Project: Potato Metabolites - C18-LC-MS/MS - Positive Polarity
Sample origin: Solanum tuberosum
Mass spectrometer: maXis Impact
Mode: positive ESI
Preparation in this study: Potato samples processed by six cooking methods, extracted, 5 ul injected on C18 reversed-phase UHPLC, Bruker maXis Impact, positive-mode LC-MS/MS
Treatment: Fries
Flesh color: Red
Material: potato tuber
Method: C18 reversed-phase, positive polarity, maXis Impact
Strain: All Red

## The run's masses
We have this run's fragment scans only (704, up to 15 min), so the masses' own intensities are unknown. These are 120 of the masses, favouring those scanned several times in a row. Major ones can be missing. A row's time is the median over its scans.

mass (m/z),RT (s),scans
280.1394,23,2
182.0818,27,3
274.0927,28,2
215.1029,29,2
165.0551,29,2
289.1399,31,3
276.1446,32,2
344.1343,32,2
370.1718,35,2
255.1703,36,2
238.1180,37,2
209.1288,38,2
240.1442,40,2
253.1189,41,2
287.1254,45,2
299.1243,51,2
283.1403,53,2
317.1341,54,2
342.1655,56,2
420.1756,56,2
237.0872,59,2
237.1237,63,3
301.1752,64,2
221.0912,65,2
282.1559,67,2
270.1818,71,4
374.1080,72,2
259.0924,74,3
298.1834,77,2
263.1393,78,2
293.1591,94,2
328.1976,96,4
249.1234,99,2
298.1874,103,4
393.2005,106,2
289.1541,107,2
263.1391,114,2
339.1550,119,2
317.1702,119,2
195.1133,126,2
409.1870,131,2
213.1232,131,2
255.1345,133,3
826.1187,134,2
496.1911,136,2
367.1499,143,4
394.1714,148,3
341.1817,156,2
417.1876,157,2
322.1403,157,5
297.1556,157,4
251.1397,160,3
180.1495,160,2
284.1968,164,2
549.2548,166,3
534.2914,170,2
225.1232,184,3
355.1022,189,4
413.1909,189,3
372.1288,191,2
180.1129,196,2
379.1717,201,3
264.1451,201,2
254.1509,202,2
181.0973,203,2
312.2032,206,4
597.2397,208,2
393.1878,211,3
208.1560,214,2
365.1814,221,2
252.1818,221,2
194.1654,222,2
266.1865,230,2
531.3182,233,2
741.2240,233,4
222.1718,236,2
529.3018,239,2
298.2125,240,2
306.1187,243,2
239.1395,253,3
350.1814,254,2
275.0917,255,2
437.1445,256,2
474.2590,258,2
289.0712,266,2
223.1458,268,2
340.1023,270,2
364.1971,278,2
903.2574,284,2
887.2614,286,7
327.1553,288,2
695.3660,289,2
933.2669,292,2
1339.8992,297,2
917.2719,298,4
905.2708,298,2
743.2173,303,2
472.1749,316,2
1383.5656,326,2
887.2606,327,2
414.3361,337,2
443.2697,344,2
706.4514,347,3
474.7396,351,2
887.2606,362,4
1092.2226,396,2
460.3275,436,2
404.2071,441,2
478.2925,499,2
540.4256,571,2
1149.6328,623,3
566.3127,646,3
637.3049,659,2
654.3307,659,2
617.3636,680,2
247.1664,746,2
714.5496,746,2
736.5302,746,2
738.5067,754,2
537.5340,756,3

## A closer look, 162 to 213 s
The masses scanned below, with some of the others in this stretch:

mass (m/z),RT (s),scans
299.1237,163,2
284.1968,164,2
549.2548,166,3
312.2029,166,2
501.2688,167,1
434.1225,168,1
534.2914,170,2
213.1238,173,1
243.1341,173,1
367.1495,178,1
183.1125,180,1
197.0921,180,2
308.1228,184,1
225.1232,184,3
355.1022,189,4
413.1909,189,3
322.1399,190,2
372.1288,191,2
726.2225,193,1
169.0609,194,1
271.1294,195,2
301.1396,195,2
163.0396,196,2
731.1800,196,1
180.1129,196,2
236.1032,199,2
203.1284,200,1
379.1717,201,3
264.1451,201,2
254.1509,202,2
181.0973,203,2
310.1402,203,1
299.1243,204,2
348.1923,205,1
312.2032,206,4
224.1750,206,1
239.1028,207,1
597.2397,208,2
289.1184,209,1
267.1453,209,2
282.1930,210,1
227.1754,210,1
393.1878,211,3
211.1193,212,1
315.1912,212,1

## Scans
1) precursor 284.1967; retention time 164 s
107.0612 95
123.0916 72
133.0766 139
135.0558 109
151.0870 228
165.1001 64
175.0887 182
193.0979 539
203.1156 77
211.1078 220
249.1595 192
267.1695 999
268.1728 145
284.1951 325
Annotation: The ion is C14H26N3O3+. Estimated probability 0.93.
Assigned peaks: 107.0612 = C6H7N2+; 123.0916 = C7H11N2+; 133.0766 = C8H9N2+; 135.0558 = C7H7N2O+; 151.0870 = C8H11N2O+; 211.1078 = C10H15N2O3+ (loss of C4H11N); 249.1595 = C14H21N2O2+ (loss of H2O + NH3); 267.1695 = C14H23N2O3+ (loss of NH3); 284.1951 = C14H26N3O3+ precursor

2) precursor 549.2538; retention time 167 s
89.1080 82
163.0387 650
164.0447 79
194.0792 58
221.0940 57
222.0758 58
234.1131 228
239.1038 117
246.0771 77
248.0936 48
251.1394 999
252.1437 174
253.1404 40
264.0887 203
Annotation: Ion C26H37N4O9+, likely [M+H]+ of C26H36N4O9; structure open. Estimated probability 0.91.
Assigned peaks: 89.1080 = C4H13N2+; 163.0387 = C9H7O3+; 222.0758 = C11H12NO4+; 234.1131 = C13H16NO3+; 239.1038 = C11H15N2O4+; 246.0771 = C13H12NO4+; 251.1394 = C13H19N2O3+; 253.1404 = C9H21N2O6+; 264.0887 = C16H12N2O2+•

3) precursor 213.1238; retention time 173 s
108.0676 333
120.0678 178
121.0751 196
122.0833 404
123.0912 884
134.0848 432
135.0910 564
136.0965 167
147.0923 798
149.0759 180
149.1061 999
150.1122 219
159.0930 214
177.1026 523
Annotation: Ion C10H17N2O3+, likely [M+H]+ of C10H16N2O3; structure open. Estimated probability 0.95. Class: Diazines.
Assigned peaks: 108.0676 = C6H8N2+•; 120.0678 = C7H8N2+•; 121.0751 = C7H9N2+ (loss of C3H8O3); 122.0833 = C7H10N2+•; 123.0912 = C7H11N2+ (loss of C3H6O3); 134.0848 = C8H10N2+•; 135.0910 = C8H11N2+ (loss of C2H6O3); 147.0923 = C9H11N2+; 149.1061 = C9H13N2+ (loss of CH2O2 + H2O); 177.1026 = C10H13N2O+ (loss of 2 H2O)
Possible structures for C10H16N2O3 [M+H]+ (probability): 0.11 4-(5,6-dimethylpyrazin-2-yl)butane-1,2,3-triol, Cc1ncc(CC(O)C(O)CO)nc1C; 0.06 Cc1cnc(C)c(CC(O)C(O)CO)n1 (in silico); 0.03 Cc1cnc(CC(O)C(O)CO)c(C)n1 (in silico); 0.80 not listed

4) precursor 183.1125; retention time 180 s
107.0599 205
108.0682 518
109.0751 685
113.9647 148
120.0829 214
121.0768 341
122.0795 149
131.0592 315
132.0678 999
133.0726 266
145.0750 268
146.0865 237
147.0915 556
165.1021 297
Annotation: Ion C9H15N2O2+, likely [M+H]+ of C9H14N2O2; structure open. Estimated probability 0.93. Class: Diazines.
Assigned peaks: 107.0599 = C6H7N2+ (loss of C3H8O2); 108.0682 = C6H8N2+•; 109.0751 = C6H9N2+ (loss of C3H6O2); 121.0768 = C7H9N2+ (loss of C2H6O2); 131.0592 = C8H7N2+; 132.0678 = C8H8N2+•; 147.0915 = C9H11N2+ (loss of 2 H2O); 165.1021 = C9H13N2O+ (loss of H2O)

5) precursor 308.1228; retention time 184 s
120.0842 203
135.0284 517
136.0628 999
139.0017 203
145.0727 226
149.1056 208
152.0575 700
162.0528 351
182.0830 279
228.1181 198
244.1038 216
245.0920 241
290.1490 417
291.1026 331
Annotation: Ion formula probably C14H18N3O5+. A better scan would help confirm this.

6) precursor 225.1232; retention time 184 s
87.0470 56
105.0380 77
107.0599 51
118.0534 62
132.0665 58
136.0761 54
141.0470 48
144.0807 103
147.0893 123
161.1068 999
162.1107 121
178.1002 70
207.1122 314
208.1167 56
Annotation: Ion C11H17N2O3+, likely [M+H]+ of C11H16N2O3; structure open. Estimated probability 0.93.
Assigned peaks: 107.0599 = C6H7N2+; 132.0665 = C5H10NO3+ (loss of C6H7N); 136.0761 = C8H10NO+ (loss of C3H7NO2); 144.0807 = C10H10N+; 161.1068 = C10H13N2+ (loss of CH2O2 + H2O); 207.1122 = C11H15N2O2+ (loss of H2O)

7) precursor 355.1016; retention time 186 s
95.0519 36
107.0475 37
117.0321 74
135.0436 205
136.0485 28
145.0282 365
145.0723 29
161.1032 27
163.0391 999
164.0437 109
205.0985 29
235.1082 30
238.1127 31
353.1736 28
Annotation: Ion C16H19O9+, likely [M+H]+ of C16H18O9; structure open. Estimated probability 0.80.
Assigned peaks: 135.0436 = C8H7O2+; 145.0282 = C9H5O2+; 163.0391 = C9H7O3+

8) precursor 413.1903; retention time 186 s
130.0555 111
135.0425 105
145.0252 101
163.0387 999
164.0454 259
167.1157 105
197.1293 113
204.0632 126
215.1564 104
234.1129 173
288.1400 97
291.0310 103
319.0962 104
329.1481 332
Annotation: Ion C19H29N2O8+, likely [M+H]+ of C19H28N2O8; structure open. Estimated probability 0.89. Class: Cinnamic acids and derivatives. A better scan would help confirm this.
Assigned peaks: 145.0252 = C4H5N2O4+; 163.0387 = C9H7O3+; 197.1293 = C10H17N2O2+; 234.1129 = C13H16NO3+; 329.1481 = C18H21N2O4+
Possible structures for C19H28N2O8 [M+H]+ (probability): 0.15 O=C(C=Cc1ccc(O)c(O)c1)NCCCCNCC(=O)C(O)C(O)C(O)CO (in silico); 0.85 not listed

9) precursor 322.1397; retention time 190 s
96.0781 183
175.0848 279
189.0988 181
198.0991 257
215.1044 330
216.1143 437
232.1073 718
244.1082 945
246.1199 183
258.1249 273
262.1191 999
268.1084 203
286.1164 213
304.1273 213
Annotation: Ion formula probably C15H20N3O5+. Estimated probability 0.54.
Assigned peaks: 198.0991 = C9H14N2O3+•; 215.1044 = C12H13N3O+•; 232.1073 = C12H14N3O2+ (loss of C3H6O3); 244.1082 = C13H14N3O2+ (loss of C2H6O3); 258.1249 = C14H16N3O2+ (loss of CH2O2 + H2O); 262.1191 = C13H16N3O3+ (loss of C2H4O2); 268.1084 = C15H14N3O2+ (loss of 3 H2O); 286.1164 = C15H16N3O3+ (loss of 2 H2O); 304.1273 = C15H18N3O4+ (loss of H2O)
Possible structures (probability): 0.26 OCC1OC(c2coc3c(N4CCCC4)ncnc23)C(O)C1O as [M+H]+; 0.16 CC(=O)Nc1ccc(NC(C)=O)c(NC2OCC(O)C(O)C2O)c1 as [M+H-H2O]+; 0.05 OCC1OC(c2nc(N3CCCC3)c3occc3n2)C(O)C1O as [M+H]+; 0.53 not listed

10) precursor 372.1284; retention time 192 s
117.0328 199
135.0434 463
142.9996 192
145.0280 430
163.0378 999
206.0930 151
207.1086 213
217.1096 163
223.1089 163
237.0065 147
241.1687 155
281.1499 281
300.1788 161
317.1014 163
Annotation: Comes out with scan 7, and the two masses fit one molecule, C16H18O9, as [M+H]+ there and [M+NH4]+ here. The ion is then C16H22NO9+.

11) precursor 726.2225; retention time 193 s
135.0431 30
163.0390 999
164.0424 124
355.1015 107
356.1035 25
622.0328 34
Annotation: Comes out with scan 7, and the two masses fit one molecule, C16H18O9, as [M+H]+ there and [2M+NH4]+ here. So this ion is probably C32H40NO18+.
Assigned peaks: 163.0390 = C9H7O3+; 355.1015 = C16H19O9+

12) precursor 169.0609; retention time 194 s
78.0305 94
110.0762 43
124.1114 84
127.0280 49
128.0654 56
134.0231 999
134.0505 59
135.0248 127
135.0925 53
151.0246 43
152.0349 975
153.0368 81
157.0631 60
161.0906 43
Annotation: Ion formula probably C7H9N2O3+. The call may need more than this one scan. Estimated probability 0.84.
Assigned peaks: 134.0231 = C7H4NO2+ (loss of H2O + NH3); 152.0349 = C7H6NO3+ (loss of NH3)
Possible structures for C7H8N2O3 [M+H]+ (probability): 0.11 3-hydrazinyl-4-hydroxybenzoic acid, NNc1cc(C(=O)O)ccc1O; 0.04 5-hydrazinyl-2-hydroxybenzoic acid, NNc1ccc(O)c(C(=O)O)c1; 0.03 NNc1c(O)cccc1C(=O)O (in silico); 0.03 3-hydrazinyl-2-hydroxybenzoic acid, NNc1cccc(C(=O)O)c1O; 0.79 not listed

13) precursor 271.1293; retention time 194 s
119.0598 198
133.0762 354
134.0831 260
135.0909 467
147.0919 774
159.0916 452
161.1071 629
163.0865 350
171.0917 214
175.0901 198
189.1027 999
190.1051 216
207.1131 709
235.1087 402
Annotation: Ion C12H19N2O5+, likely [M+H]+ of C12H18N2O5; structure open. Estimated probability 0.94.
Assigned peaks: 119.0598 = C7H7N2+; 133.0762 = C8H9N2+; 134.0831 = C8H10N2+•; 135.0909 = C8H11N2+; 147.0919 = C9H11N2+; 159.0916 = C10H11N2+; 161.1071 = C10H13N2+; 163.0865 = C9H11N2O+; 171.0917 = C11H11N2+; 189.1027 = C11H13N2O+; 207.1131 = C11H15N2O2+ (loss of CH2O2 + H2O); 235.1087 = C12H15N2O3+ (loss of 2 H2O)

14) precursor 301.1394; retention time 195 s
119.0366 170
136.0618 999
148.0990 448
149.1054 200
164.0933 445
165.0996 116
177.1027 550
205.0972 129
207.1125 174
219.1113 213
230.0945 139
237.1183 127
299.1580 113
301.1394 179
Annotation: Ranked ion formulas (unconfirmed): C13H21N2O6+ 0.25.

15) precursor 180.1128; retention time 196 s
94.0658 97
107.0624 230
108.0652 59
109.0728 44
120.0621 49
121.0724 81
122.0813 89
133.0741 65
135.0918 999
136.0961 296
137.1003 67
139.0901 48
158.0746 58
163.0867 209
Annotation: Ion formula probably C9H14N3O+. The call may need more than this one scan. Estimated probability 0.68.
Assigned peaks: 94.0658 = C6H8N+ (loss of C3H6N2O); 135.0918 = C8H11N2+ (loss of CH3NO); 163.0867 = C9H11N2O+ (loss of NH3)

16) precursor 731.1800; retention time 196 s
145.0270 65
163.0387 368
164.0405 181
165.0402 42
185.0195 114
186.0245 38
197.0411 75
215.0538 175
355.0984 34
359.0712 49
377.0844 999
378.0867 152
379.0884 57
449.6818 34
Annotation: The ion is C32H36NaO18+. Estimated probability 1.00. Class: Organooxygen compounds.
Assigned peaks: 145.0270 = C7H6NaO2+; 163.0387 = C9H7O3+; 165.0402 = C5H9O6+; 185.0195 = C9H6NaO3+; 197.0411 = C7H10NaO5+

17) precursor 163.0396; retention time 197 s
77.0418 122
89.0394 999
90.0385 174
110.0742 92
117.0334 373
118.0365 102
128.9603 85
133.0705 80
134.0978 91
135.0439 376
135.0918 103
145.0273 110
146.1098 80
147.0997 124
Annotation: The ion is C9H7O3+. Estimated probability 1.00.
Assigned peaks: 89.0394 = C7H5+ (loss of C2H2O3); 117.0334 = C8H5O+ (loss of CH2O2); 135.0439 = C8H7O2+ (loss of CO); 145.0273 = C9H5O2+ (loss of H2O)
Possible structures for C9H8O4 [M+H-H2O]+ (probability): 0.25 Caffeic acid, O=C(O)C=Cc1ccc(O)c(O)c1; 0.75 not listed

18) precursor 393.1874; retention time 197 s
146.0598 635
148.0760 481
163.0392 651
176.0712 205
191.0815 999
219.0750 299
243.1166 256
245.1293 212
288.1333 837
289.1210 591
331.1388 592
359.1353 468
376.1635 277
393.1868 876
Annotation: No annotation.

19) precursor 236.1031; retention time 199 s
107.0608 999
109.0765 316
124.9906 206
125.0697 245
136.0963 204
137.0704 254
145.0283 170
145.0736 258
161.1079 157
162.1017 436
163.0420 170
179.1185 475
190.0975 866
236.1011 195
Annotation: Ion C11H14N3O3+, likely [M+H]+ of C11H13N3O3; structure open. Estimated probability 0.83.
Assigned peaks: 107.0608 = C6H7N2+; 109.0765 = C6H9N2+; 125.0697 = C6H9N2O+; 137.0704 = C7H9N2O+ (loss of C4H5NO2); 145.0283 = C9H5O2+ (loss of C2H9N3O); 161.1079 = C10H13N2+ (loss of CHNO3); 162.1017 = C9H12N3+ (loss of C2H2O3); 190.0975 = C10H12N3O+ (loss of CH2O2); 236.1011 = C11H14N3O3+ precursor

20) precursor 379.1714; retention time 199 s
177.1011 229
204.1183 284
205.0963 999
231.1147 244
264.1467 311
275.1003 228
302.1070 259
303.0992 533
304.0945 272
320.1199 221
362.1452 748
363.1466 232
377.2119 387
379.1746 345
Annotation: Ion C16H23N6O5+, likely [M+H]+ of C16H22N6O5; structure open. A better scan would help confirm this. Estimated probability 0.75.
Assigned peaks: 177.1011 = C10H13N2O+; 205.0963 = C11H13N2O2+; 304.0945 = C14H14N3O5+ (loss of C2H9N3); 362.1452 = C16H20N5O5+ (loss of NH3); 379.1746 = C16H23N6O5+ precursor

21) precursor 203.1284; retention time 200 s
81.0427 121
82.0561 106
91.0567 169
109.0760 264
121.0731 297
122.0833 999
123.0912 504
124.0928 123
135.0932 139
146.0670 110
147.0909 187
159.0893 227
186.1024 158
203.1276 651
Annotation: Ranked ion formulas (unconfirmed): C11H15N4+ 0.91. If right, neutral C11H14N4, [M+H]+. If C11H15N4+: fragments: 186.1024 C11H12N3+, 147.0909 C9H11N2+, 123.0912 C7H11N2+, 109.0760 C6H9N2+. Precursor loses NH3 to 186.1024.

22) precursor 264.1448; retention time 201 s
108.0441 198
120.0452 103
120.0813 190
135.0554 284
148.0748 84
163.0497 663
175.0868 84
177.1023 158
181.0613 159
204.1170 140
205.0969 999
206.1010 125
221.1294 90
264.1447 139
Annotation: Ion formula probably C12H18N5O2+. Estimated probability 0.66.
Assigned peaks: 108.0441 = C6H6NO+; 120.0452 = C7H6NO+; 120.0813 = C8H10N+; 135.0554 = C7H7N2O+; 148.0748 = C9H10NO+; 163.0497 = C8H7N2O2+; 175.0868 = C10H11N2O+ (loss of C2H7N3O); 177.1023 = C10H13N2O+ (loss of C2H5N3O); 205.0969 = C11H13N2O2+ (loss of CH5N3); 264.1447 = C12H18N5O2+ precursor

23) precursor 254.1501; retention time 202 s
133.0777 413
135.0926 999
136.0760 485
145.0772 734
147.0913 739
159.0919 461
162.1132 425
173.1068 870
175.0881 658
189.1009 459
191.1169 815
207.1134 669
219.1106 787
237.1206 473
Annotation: Ion C12H20N3O3+, likely [M+H]+ of C12H19N3O3; structure open. Estimated probability 0.81.
Assigned peaks: 135.0926 = C8H11N2+; 136.0760 = C8H10NO+; 147.0913 = C9H11N2+; 159.0919 = C10H11N2+; 162.1132 = C7H16NO3+ (loss of C5H4N2); 173.1068 = C11H13N2+; 189.1009 = C11H13N2O+; 191.1169 = C11H15N2O+ (loss of CH5NO2); 207.1134 = C11H15N2O2+ (loss of CH5NO)

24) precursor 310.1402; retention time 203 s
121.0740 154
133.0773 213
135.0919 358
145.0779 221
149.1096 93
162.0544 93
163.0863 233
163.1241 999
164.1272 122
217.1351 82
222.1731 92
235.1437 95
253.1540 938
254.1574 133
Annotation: Unknown.

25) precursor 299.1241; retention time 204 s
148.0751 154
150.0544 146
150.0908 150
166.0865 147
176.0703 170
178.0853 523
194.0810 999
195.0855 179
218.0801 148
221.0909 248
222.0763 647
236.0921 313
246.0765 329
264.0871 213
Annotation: Ion formula probably C13H19N2O6+. Estimated probability 0.81.
Assigned peaks: 148.0751 = C9H10NO+; 150.0544 = C8H8NO2+; 150.0908 = C9H12NO+; 166.0865 = C9H12NO2+; 176.0703 = C10H10NO2+; 178.0853 = C10H12NO2+; 194.0810 = C10H12NO3+; 218.0801 = C12H12NO3+; 221.0909 = C11H13N2O3+ (loss of C2H6O3); 222.0763 = C11H12NO4+ (loss of C2H7NO2); 236.0921 = C12H14NO4+ (loss of CH5NO2); 246.0765 = C13H12NO4+ (loss of 2 H2O + NH3); 264.0871 = C13H14NO5+ (loss of H2O + NH3)

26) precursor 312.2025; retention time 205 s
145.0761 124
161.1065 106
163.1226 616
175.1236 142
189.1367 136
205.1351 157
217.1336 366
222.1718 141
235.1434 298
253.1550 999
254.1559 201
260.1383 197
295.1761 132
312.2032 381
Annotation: Ion formula probably C14H26N5O3+. Estimated probability 0.59.
Assigned peaks: 145.0761 = C9H9N2+; 161.1065 = C10H13N2+; 163.1226 = C10H15N2+; 175.1236 = C11H15N2+; 217.1336 = C13H17N2O+; 222.1718 = C11H20N5+ (loss of C3H6O3); 235.1434 = C13H19N2O2+ (loss of CH7N3O); 253.1550 = C13H21N2O3+ (loss of CH5N3); 295.1761 = C14H23N4O3+ (loss of NH3); 312.2032 = C14H26N5O3+ precursor

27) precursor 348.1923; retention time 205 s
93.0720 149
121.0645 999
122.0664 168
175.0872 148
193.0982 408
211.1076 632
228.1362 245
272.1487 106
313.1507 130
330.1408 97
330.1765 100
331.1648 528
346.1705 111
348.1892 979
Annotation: Ion C18H26N3O4+, likely [M+H]+ of C18H25N3O4; structure open. Estimated probability 0.84.
Assigned peaks: 121.0645 = C8H9O+; 175.0872 = C10H11N2O+; 193.0982 = C10H13N2O2+; 211.1076 = C10H15N2O3+; 331.1648 = C18H23N2O4+ (loss of NH3); 348.1892 = C18H26N3O4+ precursor

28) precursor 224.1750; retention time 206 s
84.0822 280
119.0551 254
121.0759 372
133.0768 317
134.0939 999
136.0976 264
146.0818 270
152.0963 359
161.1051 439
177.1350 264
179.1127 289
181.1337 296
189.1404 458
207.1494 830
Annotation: Precursor loses NH3 to 207.1494. Fragments with one fitting formula: 121.0759 C7H9N2+.

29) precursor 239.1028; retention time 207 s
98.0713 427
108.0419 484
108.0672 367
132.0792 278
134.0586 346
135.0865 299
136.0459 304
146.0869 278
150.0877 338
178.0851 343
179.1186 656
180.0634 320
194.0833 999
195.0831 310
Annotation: Ion formula probably C11H15N2O4+. A better scan would help confirm this.

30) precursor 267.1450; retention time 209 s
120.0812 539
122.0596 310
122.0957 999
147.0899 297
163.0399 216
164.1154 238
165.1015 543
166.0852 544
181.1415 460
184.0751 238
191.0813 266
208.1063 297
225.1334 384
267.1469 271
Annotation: Ion C12H19N4O3+, likely [M+H]+ of C12H18N4O3; structure open. Estimated probability 0.73.
Assigned peaks: 120.0812 = C8H10N+; 122.0596 = C7H8NO+; 122.0957 = C8H12N+; 163.0399 = C9H7O3+; 165.1015 = C9H13N2O+; 166.0852 = C9H12NO2+; 191.0813 = C10H11N2O2+ (loss of C2H8N2O); 208.1063 = C10H14N3O2+ (loss of C2H5NO); 225.1334 = C10H17N4O2+ (loss of C2H2O); 267.1469 = C12H19N4O3+ precursor

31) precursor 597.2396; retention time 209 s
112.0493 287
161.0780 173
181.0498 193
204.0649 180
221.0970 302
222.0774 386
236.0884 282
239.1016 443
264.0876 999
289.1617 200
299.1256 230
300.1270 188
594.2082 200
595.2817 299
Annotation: Ion formula probably C26H37N4O12+. A better scan would help confirm this. Estimated probability 0.84.
Assigned peaks: 112.0493 = C4H6N3O+; 204.0649 = C11H10NO3+; 221.0970 = C16H13O+; 222.0774 = C11H12NO4+; 236.0884 = C7H14N3O6+; 239.1016 = C11H15N2O4+; 264.0876 = C13H14NO5+

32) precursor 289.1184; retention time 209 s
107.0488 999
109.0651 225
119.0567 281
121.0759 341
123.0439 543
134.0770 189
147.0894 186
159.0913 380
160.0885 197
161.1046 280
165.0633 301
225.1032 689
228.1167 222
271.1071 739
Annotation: [M+H]+ of C15H16N2O4; best candidate, uncertain: Apaziquone, Cn1c(C=CCO)c(CO)c2c1C(=O)C=C(N1CC1)C2=O. Estimated probability 0.66.
Assigned peaks: 107.0488 = C7H7O+; 109.0651 = C7H9O+; 121.0759 = C7H9N2+; 123.0439 = C7H7O2+; 159.0913 = C10H11N2+; 160.0885 = C11H12O+•; 225.1032 = C14H13N2O+ (loss of CH2O2 + H2O); 271.1071 = C15H15N2O3+ (loss of H2O)
Possible structures for C15H16N2O4 [M+H]+ (probability): 0.66 Apaziquone, Cn1c(C=CCO)c(CO)c2c1C(=O)C=C(N1CC1)C2=O; 0.34 not listed

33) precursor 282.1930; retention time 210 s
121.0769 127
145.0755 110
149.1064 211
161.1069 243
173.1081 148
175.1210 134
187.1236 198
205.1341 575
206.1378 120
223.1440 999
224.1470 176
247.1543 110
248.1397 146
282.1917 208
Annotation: Ion formula probably C13H24N5O2+. Estimated probability 0.65.
Assigned peaks: 121.0769 = C7H9N2+; 145.0755 = C9H9N2+; 149.1064 = C9H13N2+; 161.1069 = C10H13N2+; 173.1081 = C11H13N2+; 187.1236 = C12H15N2+; 205.1341 = C12H17N2O+ (loss of CH7N3O); 223.1440 = C12H19N2O2+ (loss of CH5N3); 247.1543 = C13H19N4O+ (loss of H2O + NH3); 282.1917 = C13H24N5O2+ precursor

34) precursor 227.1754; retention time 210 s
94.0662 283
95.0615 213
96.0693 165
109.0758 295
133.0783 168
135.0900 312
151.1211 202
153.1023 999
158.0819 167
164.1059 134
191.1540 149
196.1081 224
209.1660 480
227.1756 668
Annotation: Ion C12H23N2O2+, likely [M+H]+ of C12H22N2O2; structure open. Estimated probability 0.80.
Assigned peaks: 94.0662 = C6H8N+; 95.0615 = C5H7N2+; 109.0758 = C6H9N2+; 153.1023 = C8H13N2O+ (loss of C4H10O); 164.1059 = C10H14NO+; 191.1540 = C12H19N2+ (loss of 2 H2O); 209.1660 = C12H21N2O+ (loss of H2O); 227.1756 = C12H23N2O2+ precursor

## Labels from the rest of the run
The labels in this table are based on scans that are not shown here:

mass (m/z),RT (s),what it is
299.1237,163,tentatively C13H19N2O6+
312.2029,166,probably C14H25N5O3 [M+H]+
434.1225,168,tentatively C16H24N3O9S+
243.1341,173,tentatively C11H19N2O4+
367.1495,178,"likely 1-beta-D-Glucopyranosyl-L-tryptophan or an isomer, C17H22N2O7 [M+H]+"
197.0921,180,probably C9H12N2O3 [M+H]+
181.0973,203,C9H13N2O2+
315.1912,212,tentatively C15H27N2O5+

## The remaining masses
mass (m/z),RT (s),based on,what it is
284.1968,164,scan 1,C14H26N3O3+
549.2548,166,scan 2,probably C26H36N4O9 [M+H]+
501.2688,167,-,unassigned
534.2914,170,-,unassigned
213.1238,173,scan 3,probably C10H16N2O3 [M+H]+
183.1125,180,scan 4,probably C9H14N2O2 [M+H]+
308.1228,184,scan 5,tentatively C14H18N3O5+
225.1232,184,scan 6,probably C11H16N2O3 [M+H]+
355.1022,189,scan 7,probably C16H18O9 [M+H]+
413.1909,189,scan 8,probably C19H28N2O8 [M+H]+
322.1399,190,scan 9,tentatively C15H20N3O5+
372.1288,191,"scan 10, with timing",probably [M+NH4]+ of the molecule that gives 355.1022 (C16H18O9)
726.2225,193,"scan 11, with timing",probably [2M+NH4]+ of the molecule that gives 355.1022 (C16H18O9)
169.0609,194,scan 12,tentatively C7H9N2O3+
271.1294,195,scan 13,probably C12H18N2O5 [M+H]+
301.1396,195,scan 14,unassigned
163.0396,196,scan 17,C9H7O3+
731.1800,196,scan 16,C32H36NaO18+
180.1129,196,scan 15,tentatively C9H14N3O+
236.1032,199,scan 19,probably C11H13N3O3 [M+H]+
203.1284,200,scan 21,unassigned
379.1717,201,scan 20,probably C16H22N6O5 [M+H]+
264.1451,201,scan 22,tentatively C12H18N5O2+
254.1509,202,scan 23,probably C12H19N3O3 [M+H]+
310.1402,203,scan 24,unassigned
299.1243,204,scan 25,tentatively C13H19N2O6+
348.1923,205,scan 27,probably C18H25N3O4 [M+H]+
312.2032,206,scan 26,tentatively C14H26N5O3+
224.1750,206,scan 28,unassigned
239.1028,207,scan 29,tentatively C11H15N2O4+
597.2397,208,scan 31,tentatively C26H37N4O12+
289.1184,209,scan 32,"tentatively Apaziquone, C15H16N2O4 [M+H]+"
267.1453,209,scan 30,probably C12H18N4O3 [M+H]+
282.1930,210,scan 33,tentatively C13H24N5O2+
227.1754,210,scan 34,probably C12H22N2O2 [M+H]+
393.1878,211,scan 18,unassigned
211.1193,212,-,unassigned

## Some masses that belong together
- At 189 s, 3 masses probably come from one molecule, C16H18O9: 355.1022 [M+H]+, 372.1288 [M+NH4]+ and 726.2225 [2M+NH4]+.